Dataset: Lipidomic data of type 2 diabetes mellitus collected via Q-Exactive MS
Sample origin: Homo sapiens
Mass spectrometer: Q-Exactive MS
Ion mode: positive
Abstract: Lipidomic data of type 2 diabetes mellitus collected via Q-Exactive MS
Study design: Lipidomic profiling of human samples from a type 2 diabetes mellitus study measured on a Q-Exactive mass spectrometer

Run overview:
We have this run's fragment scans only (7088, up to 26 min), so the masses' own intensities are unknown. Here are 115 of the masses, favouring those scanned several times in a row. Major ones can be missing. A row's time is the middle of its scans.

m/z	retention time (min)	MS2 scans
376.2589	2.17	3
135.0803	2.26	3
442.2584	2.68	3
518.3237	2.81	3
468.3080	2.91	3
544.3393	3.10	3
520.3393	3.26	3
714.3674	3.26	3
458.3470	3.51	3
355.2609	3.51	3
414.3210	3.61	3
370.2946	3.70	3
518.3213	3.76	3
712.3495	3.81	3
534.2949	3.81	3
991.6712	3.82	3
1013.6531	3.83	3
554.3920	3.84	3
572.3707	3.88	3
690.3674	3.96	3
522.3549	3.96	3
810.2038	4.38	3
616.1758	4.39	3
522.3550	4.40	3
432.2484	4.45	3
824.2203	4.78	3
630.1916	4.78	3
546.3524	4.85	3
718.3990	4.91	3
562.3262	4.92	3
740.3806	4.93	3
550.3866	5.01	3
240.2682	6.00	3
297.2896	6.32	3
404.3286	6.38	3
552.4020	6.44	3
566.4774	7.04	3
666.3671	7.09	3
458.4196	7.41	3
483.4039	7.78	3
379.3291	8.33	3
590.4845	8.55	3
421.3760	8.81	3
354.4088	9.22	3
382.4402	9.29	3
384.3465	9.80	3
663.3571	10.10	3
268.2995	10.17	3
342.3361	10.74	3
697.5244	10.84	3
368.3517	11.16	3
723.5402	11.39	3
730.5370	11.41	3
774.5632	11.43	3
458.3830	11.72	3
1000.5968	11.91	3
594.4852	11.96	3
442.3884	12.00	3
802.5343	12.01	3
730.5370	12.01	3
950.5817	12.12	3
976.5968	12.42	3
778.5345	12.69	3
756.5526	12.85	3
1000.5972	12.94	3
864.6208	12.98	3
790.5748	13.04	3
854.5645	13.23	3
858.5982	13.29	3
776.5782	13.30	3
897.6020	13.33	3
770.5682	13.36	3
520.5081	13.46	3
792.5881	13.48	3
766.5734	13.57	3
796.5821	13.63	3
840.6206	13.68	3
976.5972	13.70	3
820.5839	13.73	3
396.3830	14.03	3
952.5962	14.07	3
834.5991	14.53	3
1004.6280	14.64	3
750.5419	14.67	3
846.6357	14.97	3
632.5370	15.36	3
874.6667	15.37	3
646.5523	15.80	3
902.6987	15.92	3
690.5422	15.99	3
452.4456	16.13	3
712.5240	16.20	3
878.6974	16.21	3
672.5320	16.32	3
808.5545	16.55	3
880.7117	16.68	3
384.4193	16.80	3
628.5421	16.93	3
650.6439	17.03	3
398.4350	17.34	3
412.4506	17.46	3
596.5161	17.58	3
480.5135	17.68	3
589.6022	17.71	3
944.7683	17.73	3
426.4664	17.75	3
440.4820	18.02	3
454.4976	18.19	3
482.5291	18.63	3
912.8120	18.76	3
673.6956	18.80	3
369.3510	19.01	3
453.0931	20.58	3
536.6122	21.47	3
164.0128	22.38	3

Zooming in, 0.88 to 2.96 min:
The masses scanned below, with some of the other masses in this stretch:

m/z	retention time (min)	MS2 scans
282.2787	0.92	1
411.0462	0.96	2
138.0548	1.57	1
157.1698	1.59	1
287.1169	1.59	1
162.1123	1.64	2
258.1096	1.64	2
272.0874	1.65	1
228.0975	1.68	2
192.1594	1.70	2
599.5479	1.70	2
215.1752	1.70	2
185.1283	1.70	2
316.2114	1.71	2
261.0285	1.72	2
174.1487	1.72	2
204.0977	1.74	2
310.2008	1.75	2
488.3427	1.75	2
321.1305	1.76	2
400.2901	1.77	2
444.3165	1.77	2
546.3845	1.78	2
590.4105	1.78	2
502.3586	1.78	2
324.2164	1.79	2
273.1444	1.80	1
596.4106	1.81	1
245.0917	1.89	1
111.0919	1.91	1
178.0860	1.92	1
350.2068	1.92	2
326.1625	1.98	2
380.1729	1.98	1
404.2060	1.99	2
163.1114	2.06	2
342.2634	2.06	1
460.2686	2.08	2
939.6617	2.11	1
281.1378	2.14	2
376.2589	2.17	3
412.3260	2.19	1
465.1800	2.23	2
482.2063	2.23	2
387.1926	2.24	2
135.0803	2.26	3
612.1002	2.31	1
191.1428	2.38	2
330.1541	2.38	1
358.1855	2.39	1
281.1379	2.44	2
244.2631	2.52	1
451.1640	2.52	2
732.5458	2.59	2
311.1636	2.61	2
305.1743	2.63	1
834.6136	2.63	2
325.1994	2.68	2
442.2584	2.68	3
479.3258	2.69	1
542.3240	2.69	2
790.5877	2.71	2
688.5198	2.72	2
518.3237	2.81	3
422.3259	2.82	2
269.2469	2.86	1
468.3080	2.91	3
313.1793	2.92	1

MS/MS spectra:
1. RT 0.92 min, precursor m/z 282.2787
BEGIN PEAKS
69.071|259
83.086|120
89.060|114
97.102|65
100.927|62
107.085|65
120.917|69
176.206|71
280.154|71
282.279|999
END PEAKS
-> Ion formula C18H36NO+; adduct and structure open.
Peak formulas, by exact mass: 69.071 C5H9+; 83.086 C6H11+ loss of C12H25NO; 97.102 C7H13+ loss of C11H23NO; 107.085 C8H11+; 282.279 C18H36NO+ (precursor)

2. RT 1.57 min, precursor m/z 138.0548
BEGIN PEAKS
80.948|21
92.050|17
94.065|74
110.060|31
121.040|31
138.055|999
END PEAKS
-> Ion formula C7H8NO2+; adduct and structure open.
Peak formulas, by exact mass: 92.050 C6H6N+ loss of CH2O2; 94.065 C6H8N+ loss of CO2; 110.060 C6H8NO+ loss of CO; 138.055 C7H8NO2+ (precursor)

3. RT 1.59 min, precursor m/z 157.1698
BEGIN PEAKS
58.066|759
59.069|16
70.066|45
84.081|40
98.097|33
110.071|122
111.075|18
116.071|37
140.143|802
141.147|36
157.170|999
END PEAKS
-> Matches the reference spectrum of 4-Amino-2,2,6,6-tetramethylpyridine. Formula C9H20N2, ion [M+H]+, structure CC1(C)CC(N)CC(C)(C)N1.
Peak formulas, by exact mass: 58.066 C3H8N+ loss of C6H13N; 84.081 C5H10N+ tetrahydropyridinium (piperidine type); 140.143 C9H18N+ loss of NH3; 157.170 C9H21N2+ (precursor)

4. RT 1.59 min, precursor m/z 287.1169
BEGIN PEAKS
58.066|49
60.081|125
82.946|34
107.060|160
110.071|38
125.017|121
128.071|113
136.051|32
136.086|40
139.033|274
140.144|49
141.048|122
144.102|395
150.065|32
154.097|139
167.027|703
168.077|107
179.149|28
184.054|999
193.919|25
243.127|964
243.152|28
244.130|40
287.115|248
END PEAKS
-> Likely formula C11H19N4O3S ([M]+, ion C11H19N4O3S+). Likely class: Carboxylic acids and derivatives.
Peak formulas, by exact mass: 58.066 C3H8N+; 60.081 C3H10N+; 107.060 C6H7N2+ loss of C5H12N2O3S; 125.017 C5H5N2S+ loss of C6H14N2O3; 128.071 C6H10NO2+ loss of C5H9N3OS; 136.086 C7H10N3+ loss of C4H9NO3S; 139.033 C6H7N2S+ loss of C5H12N2O3; 140.144 C9H18N+ loss of C2HN3O3S; 141.048 C6H9N2S+ loss of C5H10N2O3; 144.102 C7H14NO2+ loss of C4H5N3OS; 154.097 C7H12N3O+ loss of C4H7NO2S; 167.027 C7H7N2OS+ loss of C4H12N2O2; 168.077 C7H10N3O2+ loss of C4H9NOS; 184.054 C7H10N3OS+ loss of C4H9NO2; 243.127 C10H19N4OS+ loss of CO2; 287.115 C11H19N4O3S+ (precursor)
Candidates for C11H19N4O3S [M]+, with the chance of each: C[N+](C)(C)C(Cc1cnc(SCC(N)=O)[nH]1)C(=O)O (in silico): 17%; not listed: 83%

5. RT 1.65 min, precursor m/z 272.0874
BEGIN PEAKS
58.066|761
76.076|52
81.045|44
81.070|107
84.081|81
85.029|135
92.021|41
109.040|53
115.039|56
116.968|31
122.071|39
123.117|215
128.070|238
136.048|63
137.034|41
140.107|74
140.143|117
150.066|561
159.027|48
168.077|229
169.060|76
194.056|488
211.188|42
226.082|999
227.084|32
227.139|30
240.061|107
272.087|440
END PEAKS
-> Likely formula C10H13N3O6 ([M+H]+, ion C10H14N3O6+). Likely class: Carboxylic acids and derivatives.
Peak formulas, by exact mass: 58.066 C3H8N+; 76.076 C3H10NO+ loss of C7H4N2O5; 81.045 C4H5N2+ loss of C6H9NO6; 81.070 C6H9+ loss of C4H5N3O6; 84.081 C5H10N+ loss of C5H4N2O6; 85.029 C4H5O2+ loss of C6H9N3O4; 109.040 C5H5N2O+ loss of C5H9NO5; 115.039 C5H7O3+ loss of C5H7N3O3; 128.070 C6H10NO2+ loss of C4H4N2O4; 137.034 C6H5N2O2+ loss of C4H9NO4; 140.107 C8H14NO+ loss of C2N2O5; 150.066 C7H8N3O+ loss of C3H6O5; 168.077 C7H10N3O2+ loss of C3H4O4; 169.060 C7H9N2O3+ loss of C3H5NO3; 194.056 C8H8N3O3+ loss of C2H6O3; 226.082 C9H12N3O4+ loss of CH2O2; 272.087 C10H14N3O6+ (precursor)
Candidates for C10H13N3O6 [M+H]+, with the chance of each: O=C(O)CC(NC(Cc1cnc[nH]1)C(=O)O)C(=O)O: 24%; not listed: 76%

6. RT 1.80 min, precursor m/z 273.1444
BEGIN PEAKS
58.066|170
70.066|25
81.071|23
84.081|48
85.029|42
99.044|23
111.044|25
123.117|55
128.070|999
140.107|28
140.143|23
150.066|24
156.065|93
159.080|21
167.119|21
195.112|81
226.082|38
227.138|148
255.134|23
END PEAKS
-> Likely formula C12H20N2O5 ([M+H]+, ion C12H21N2O5+). Likely class: Carboxylic acids and derivatives.
Peak formulas, by exact mass: 58.066 C3H8N+; 84.081 C5H10N+ loss of C7H11NO5; 85.029 C4H5O2+ loss of C8H16N2O3; 123.117 C9H15+ loss of C3H6N2O5; 128.070 C6H10NO2+ loss of C6H11NO3; 156.065 C7H10NO3+ loss of C5H11NO2; 195.112 C10H15N2O2+ loss of C2H6O3; 227.138 C11H19N2O3+ loss of CH2O2
Candidates for C12H20N2O5 [M+H]+, with the chance of each: COC(=O)N1CCCC1C(=O)NC(C(=O)O)C(C)C (in silico): 22%; not listed: 78%

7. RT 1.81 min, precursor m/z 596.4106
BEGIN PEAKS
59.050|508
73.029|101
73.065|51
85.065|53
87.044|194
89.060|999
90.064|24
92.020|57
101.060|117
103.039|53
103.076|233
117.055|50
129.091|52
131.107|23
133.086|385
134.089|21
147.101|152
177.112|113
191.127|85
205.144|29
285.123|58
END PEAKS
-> Low-mass fragments fit 133.086 C6H13O3+, 129.091 C7H13O2+, 117.055 C5H9O3+, 103.076 C5H11O2+, 103.039 C4H7O3+, 101.060 C5H9O2+, 89.060 C4H9O2+, 87.044 C4H7O2+, 85.065 C5H9O+, 73.065 C4H9O+, 73.029 C3H5O2+. Commonly read as 133.086 (polyethylene glycol unit), 89.060 (polyethylene glycol unit), though other structures fit. No confident formula. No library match.

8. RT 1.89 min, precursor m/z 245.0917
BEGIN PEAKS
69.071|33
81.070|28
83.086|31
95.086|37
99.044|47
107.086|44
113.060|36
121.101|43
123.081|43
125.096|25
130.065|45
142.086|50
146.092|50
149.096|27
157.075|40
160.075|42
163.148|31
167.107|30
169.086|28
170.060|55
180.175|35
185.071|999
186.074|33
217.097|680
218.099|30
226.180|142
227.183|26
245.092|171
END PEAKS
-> Likely formula C13H12N2O3 ([M+H]+, ion C13H13N2O3+).
Peak formulas, by exact mass: 99.044 C5H7O2+ loss of C8H6N2O; 130.065 C9H8N+ loss of C4H5NO3; 157.075 C10H9N2+ loss of C3H4O3; 160.075 C10H10NO+ loss of C3H3NO2; 170.060 C11H8NO+ loss of C2H5NO2; 185.071 C11H9N2O+ loss of C2H4O2; 217.097 C12H13N2O2+ loss of CO; 245.092 C13H13N2O3+ (precursor)

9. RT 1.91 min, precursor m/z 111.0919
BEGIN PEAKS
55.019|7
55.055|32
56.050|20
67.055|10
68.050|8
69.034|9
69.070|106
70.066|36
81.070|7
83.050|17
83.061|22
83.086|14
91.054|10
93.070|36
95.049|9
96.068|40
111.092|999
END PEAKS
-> Ion formula C6H11N2+; adduct and structure open.
Peak formulas, by exact mass: 55.055 C4H7+ loss of C2H4N2; 56.050 C3H6N+ loss of C3H5N; 67.055 C5H7+ loss of CH4N2; 68.050 C4H6N+ loss of C2H5N; 69.070 C5H9+ loss of CH2N2; 70.066 C4H8N+ loss of C2H3N; 83.061 C4H7N2+ loss of C2H4; 111.092 C6H11N2+ (precursor)

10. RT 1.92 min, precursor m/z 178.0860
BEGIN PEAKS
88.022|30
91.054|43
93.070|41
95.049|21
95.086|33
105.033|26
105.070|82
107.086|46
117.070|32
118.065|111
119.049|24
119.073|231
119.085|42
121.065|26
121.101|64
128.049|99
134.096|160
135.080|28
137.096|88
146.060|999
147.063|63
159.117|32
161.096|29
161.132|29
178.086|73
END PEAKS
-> Ion formula C10H12NO2+; adduct and structure open.
Peak formulas, by exact mass: 91.054 C7H7+ loss of C3H5NO2; 93.070 C7H9+ loss of C3H3NO2; 105.070 C8H9+ loss of C2H3NO2; 107.086 C8H11+ loss of C2HNO2; 118.065 C8H8N+ loss of C2H4O2; 119.073 C8H9N+•; 119.085 C9H11+ loss of CHNO2; 128.049 C9H6N+; 134.096 C9H12N+ loss of CO2; 146.060 C9H8NO+ loss of CH4O; 178.086 C10H12NO2+ (precursor)

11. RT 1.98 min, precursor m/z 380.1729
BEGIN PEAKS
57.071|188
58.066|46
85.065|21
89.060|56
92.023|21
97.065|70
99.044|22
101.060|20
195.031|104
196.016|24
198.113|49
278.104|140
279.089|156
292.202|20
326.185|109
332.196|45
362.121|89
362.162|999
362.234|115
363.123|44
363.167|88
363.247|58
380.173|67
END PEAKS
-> Low-mass fragments fit 97.065 C6H9O+, 89.060 C4H9O2+. No confident formula. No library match.

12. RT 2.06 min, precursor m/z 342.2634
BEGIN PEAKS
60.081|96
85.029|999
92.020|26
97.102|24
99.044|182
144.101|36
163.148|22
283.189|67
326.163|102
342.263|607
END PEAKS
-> Ion formula C19H36NO4+; adduct and structure open. Likely class: Fatty Acyls.
Peak formulas, by exact mass: 60.081 C3H10N+; 85.029 C4H5O2+; 99.044 C5H7O2+; 342.263 C19H36NO4+ (precursor)

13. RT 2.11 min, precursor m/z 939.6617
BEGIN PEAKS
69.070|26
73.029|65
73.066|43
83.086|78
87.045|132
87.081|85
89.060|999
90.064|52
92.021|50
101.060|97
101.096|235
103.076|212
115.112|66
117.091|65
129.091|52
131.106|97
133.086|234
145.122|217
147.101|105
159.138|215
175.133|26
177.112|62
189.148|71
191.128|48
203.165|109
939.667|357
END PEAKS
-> Low-mass fragments fit 131.106 C7H15O2+, 129.091 C7H13O2+, 117.091 C6H13O2+, 115.112 C7H15O+, 103.076 C5H11O2+, 101.096 C6H13O+, 101.060 C5H9O2+, 89.060 C4H9O2+, 87.081 C5H11O+, 87.045 C4H7O2+, 83.086 C6H11+, 73.029 C3H5O2+. Commonly read as 89.060 (polyethylene glycol unit), though other structures fit. No confident formula. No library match.

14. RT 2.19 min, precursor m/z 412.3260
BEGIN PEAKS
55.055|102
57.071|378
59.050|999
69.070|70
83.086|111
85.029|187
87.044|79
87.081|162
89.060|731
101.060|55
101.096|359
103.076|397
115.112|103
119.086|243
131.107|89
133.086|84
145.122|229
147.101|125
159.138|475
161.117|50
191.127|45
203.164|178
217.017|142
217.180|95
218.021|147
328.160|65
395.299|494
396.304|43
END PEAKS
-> Likely formula C20H42O7 ([M+NH4]+, ion C20H46NO7+). Likely class: Organooxygen compounds.
Peak formulas, by exact mass: 55.055 C4H7+; 57.071 C4H9+; 59.050 C3H7O+; 69.070 C5H9+; 83.086 C6H11+; 85.029 C4H5O2+; 87.044 C4H7O2+; 87.081 C5H11O+; 89.060 C4H9O2+; 101.060 C5H9O2+; 101.096 C6H13O+; 103.076 C5H11O2+; 115.112 C7H15O+; 119.086 C9H11+; 131.107 C7H15O2+; 133.086 C6H13O3+; 145.122 C8H17O2+; 147.101 C7H15O3+; 159.138 C9H19O2+; 161.117 C8H17O3+; 203.164 C11H23O3+; 217.180 C12H25O3+

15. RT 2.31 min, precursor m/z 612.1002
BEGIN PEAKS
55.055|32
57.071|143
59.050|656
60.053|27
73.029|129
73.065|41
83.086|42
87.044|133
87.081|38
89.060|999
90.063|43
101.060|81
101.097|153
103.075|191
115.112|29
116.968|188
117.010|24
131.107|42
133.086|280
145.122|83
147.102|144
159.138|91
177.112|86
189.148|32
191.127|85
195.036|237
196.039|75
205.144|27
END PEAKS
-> Low-mass fragments fit 159.138 C9H19O2+, 147.102 C7H15O3+, 145.122 C8H17O2+, 133.086 C6H13O3+, 103.075 C5H11O2+, 101.097 C6H13O+, 101.060 C5H9O2+, 89.060 C4H9O2+, 87.044 C4H7O2+, 73.029 C3H5O2+, 57.071 C4H9+. Commonly read as 133.086 (polyethylene glycol unit), 89.060 (polyethylene glycol unit), though other structures fit. No confident formula. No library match.

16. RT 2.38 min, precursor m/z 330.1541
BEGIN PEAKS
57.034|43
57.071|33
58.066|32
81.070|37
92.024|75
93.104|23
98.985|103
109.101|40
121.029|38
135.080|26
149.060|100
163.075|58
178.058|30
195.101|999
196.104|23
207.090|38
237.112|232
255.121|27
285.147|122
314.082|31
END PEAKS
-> Likely formula C15H20O7 ([M+NH4]+, ion C15H24NO7+).
Peak formulas, by exact mass: 57.034 C3H5O+; 109.101 C8H13+; 149.060 C9H9O2+ loss of C6H15NO5; 163.075 C10H11O2+ loss of C5H13NO5; 195.101 C11H15O3+ loss of C4H9NO4; 237.112 C13H17O4+ loss of C2H7NO3

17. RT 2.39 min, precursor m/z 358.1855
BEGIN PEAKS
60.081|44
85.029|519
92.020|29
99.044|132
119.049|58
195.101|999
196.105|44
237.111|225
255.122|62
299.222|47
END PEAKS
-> Ion formula C17H28NO7+; adduct and structure open.
Peak formulas, by exact mass: 85.029 C4H5O2+; 99.044 C5H7O2+; 119.049 C8H7O+; 195.101 C11H15O3+ loss of C6H13NO4

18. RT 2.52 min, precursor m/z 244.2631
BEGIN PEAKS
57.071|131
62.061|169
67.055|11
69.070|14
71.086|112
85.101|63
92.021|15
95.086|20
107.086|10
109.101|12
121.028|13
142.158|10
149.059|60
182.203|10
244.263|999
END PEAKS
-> Likely formula C15H33NO ([M+H]+, ion C15H34NO+).
Peak formulas, by exact mass: 57.071 C4H9+ loss of C11H25NO; 62.061 C2H8NO+ loss of C13H26; 67.055 C5H7+; 69.070 C5H9+; 71.086 C5H11+ loss of C10H23NO; 85.101 C6H13+ loss of C9H21NO; 95.086 C7H11+; 109.101 C8H13+; 142.158 C9H20N+ loss of C6H14O; 244.263 C15H34NO+ (precursor)
Candidates for C15H33NO [M+H]+, with the chance of each: 2-(tridecan-2-ylamino)ethanol, CCCCCCCCCCCC(C)NCCO: 15%; not listed: 85%

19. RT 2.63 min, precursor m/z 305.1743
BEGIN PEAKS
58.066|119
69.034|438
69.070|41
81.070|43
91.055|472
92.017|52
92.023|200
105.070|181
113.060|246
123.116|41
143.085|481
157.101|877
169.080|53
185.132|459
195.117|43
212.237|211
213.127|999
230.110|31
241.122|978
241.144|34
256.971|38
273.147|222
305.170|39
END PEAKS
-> Ion formula C18H25O4+; adduct and structure open.
Peak formulas, by exact mass: 69.034 C4H5O+; 69.070 C5H9+; 81.070 C6H9+; 91.055 C7H7+; 105.070 C8H9+; 113.060 C6H9O2+ loss of C12H16O2; 123.116 C9H15+ loss of C9H10O4; 143.085 C11H11+ loss of C7H14O4; 157.101 C12H13+ loss of C6H12O4; 185.132 C14H17+ loss of C4H8O4; 195.117 C15H15+; 213.127 C15H17O+ loss of C3H8O3

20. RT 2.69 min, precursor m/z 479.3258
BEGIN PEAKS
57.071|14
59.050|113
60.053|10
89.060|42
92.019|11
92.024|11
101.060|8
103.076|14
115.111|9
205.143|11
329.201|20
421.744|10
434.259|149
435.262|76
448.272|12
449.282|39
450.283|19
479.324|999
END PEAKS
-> Low-mass fragments fit 103.076 C5H11O2+, 101.060 C5H9O2+, 92.024 C4H2N3+, 89.060 C4H9O2+. Commonly read as 89.060 (polyethylene glycol unit), though other structures fit. No confident formula. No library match.

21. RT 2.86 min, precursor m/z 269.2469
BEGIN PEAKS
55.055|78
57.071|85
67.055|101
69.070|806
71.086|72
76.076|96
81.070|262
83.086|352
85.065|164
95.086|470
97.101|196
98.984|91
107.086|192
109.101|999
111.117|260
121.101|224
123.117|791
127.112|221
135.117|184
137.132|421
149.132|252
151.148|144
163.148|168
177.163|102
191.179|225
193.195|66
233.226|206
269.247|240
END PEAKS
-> Likely formula C17H32O2 ([M+H]+, ion C17H33O2+).
Peak formulas, by exact mass: 55.055 C4H7+; 57.071 C4H9+; 67.055 C5H7+; 69.070 C5H9+; 71.086 C5H11+ loss of C12H22O2; 81.070 C6H9+ loss of C11H24O2; 83.086 C6H11+ loss of C11H22O2; 85.065 C5H9O+ loss of C12H24O; 95.086 C7H11+ loss of C10H22O2; 97.101 C7H13+ loss of C10H20O2; 107.086 C8H11+; 109.101 C8H13+ loss of C9H20O2; 111.117 C8H15+ loss of C9H18O2; 121.101 C9H13+; 123.117 C9H15+ loss of C8H18O2; 127.112 C8H15O+ loss of C9H18O; 135.117 C10H15+; 137.132 C10H17+ loss of C7H16O2; 151.148 C11H19+ loss of C6H14O2; 191.179 C14H23+; 193.195 C14H25+ loss of C3H8O2; 233.226 C17H29+ loss of 2 H2O; 269.247 C17H33O2+ (precursor)
Candidates for C17H32O2 [M+H]+, with the chance of each: CC(O)CC1C(C)(O)CCC2C(C)(C)CCCC21C: 16%; not listed: 84%

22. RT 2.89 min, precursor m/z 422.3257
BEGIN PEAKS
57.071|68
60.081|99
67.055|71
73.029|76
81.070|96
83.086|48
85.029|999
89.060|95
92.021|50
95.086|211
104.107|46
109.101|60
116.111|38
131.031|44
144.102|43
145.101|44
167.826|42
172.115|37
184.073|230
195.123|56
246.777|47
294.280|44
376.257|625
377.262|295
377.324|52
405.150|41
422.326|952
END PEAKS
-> Ion formula C25H44NO4+; adduct and structure open. This scan alone may not settle the call.
Peak formulas, by exact mass: 57.071 C4H9+; 60.081 C3H10N+; 67.055 C5H7+; 73.029 C3H5O2+; 81.070 C6H9+; 83.086 C6H11+; 85.029 C4H5O2+; 95.086 C7H11+; 104.107 C5H14NO+; 109.101 C8H13+; 144.102 C7H14NO2+; 145.101 C11H13+; 294.280 C19H36NO+ loss of C6H8O3; 422.326 C25H44NO4+ (precursor)

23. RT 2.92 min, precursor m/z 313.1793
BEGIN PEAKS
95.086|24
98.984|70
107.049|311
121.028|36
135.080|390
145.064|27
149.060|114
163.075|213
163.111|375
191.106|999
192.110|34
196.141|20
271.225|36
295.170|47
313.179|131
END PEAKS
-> Likely formula C20H24O3 ([M+H]+, ion C20H25O3+).
Peak formulas, by exact mass: 107.049 C7H7O+; 135.080 C9H11O+ loss of C11H14O2; 149.060 C9H9O2+ loss of C11H16O; 163.075 C10H11O2+ loss of C10H14O; 163.111 C11H15O+ loss of C9H10O2; 191.106 C12H15O2+ loss of C8H10O; 295.170 C20H23O2+ loss of H2O; 313.179 C20H25O3+ (precursor)
Candidates for C20H24O3 [M+H]+, with the chance of each: 2-[[4-[2-(4-ethoxyphenyl)propan-2-yl]phenoxy]methyl]oxirane, CCOc1ccc(C(C)(C)c2ccc(OCC3CO3)cc2)cc1: 22%; COc1ccc(C(C)(C)c2ccc(OC(C)=O)c(C)c2)cc1C: 6%; CCOc1ccc(C(C(=O)CC)c2ccc(OCC)cc2)cc1 (in silico): 4%; not listed: 68%

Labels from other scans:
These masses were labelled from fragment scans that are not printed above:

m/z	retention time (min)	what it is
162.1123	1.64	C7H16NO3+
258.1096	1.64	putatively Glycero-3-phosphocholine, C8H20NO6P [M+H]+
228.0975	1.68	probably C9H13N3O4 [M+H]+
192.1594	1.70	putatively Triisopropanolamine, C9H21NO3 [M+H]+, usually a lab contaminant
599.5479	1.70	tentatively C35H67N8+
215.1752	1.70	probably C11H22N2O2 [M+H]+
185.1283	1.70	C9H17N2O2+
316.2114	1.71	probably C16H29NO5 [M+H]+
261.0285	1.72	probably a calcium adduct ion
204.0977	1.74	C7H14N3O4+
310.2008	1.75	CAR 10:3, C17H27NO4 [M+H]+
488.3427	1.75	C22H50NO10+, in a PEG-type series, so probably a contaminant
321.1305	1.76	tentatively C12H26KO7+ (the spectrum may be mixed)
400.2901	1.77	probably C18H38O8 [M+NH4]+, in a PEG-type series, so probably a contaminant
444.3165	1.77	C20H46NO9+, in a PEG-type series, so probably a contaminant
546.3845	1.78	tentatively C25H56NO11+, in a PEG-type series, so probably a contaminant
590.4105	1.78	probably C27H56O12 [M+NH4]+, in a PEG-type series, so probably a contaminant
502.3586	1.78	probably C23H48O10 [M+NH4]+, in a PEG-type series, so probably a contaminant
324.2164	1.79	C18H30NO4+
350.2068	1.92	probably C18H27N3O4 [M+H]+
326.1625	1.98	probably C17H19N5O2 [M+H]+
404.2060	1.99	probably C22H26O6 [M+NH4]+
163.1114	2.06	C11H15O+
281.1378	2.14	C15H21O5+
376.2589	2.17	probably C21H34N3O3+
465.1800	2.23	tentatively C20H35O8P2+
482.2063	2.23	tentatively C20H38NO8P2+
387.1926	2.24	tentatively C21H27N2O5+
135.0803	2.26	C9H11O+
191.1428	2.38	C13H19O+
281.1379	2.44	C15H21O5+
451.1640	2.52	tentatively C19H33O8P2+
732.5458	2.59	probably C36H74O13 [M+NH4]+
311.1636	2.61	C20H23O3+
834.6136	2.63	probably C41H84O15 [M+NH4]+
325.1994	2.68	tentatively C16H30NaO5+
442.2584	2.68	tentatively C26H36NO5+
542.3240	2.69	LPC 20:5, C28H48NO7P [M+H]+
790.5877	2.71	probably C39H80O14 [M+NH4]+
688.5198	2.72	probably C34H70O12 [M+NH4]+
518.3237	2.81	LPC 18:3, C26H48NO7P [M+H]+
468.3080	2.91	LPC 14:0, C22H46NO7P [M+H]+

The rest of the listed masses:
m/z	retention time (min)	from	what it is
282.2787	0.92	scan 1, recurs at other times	C18H36NO+ (perhaps background, or a peak's tail)
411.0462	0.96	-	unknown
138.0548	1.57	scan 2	C7H8NO2+
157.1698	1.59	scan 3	putatively 4-Amino-2,2,6,6-tetramethylpyridine, C9H20N2 [M+H]+, usually a lab contaminant
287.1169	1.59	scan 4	probably C11H19N4O3S [M]+
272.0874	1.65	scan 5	probably C10H13N3O6 [M+H]+
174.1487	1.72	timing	probably [M+H-H2O]+ of the molecule that gives 192.1594 (putatively Triisopropanolamine), usually a lab contaminant
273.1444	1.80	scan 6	probably C12H20N2O5 [M+H]+
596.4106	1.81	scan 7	unknown
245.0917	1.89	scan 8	probably C13H12N2O3 [M+H]+
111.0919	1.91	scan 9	C6H11N2+
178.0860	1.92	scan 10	C10H12NO2+
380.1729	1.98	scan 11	unknown
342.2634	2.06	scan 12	C19H36NO4+
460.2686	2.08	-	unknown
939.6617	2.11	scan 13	unknown
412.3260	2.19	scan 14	probably C20H42O7 [M+NH4]+
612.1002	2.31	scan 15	unknown
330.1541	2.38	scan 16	probably C15H20O7 [M+NH4]+
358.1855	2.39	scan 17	C17H28NO7+
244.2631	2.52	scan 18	probably C15H33NO [M+H]+
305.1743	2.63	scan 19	C18H25O4+
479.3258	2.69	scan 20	unknown
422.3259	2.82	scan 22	probably C25H44NO4+
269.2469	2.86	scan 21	probably C17H32O2 [M+H]+
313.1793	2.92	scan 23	probably C20H24O3 [M+H]+

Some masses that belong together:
- At 1.70 min, 2 masses probably come from one molecule, putatively Triisopropanolamine (C9H21NO3), usually a lab contaminant: 192.1594 [M+H]+ and 174.1487 [M+H-H2O]+.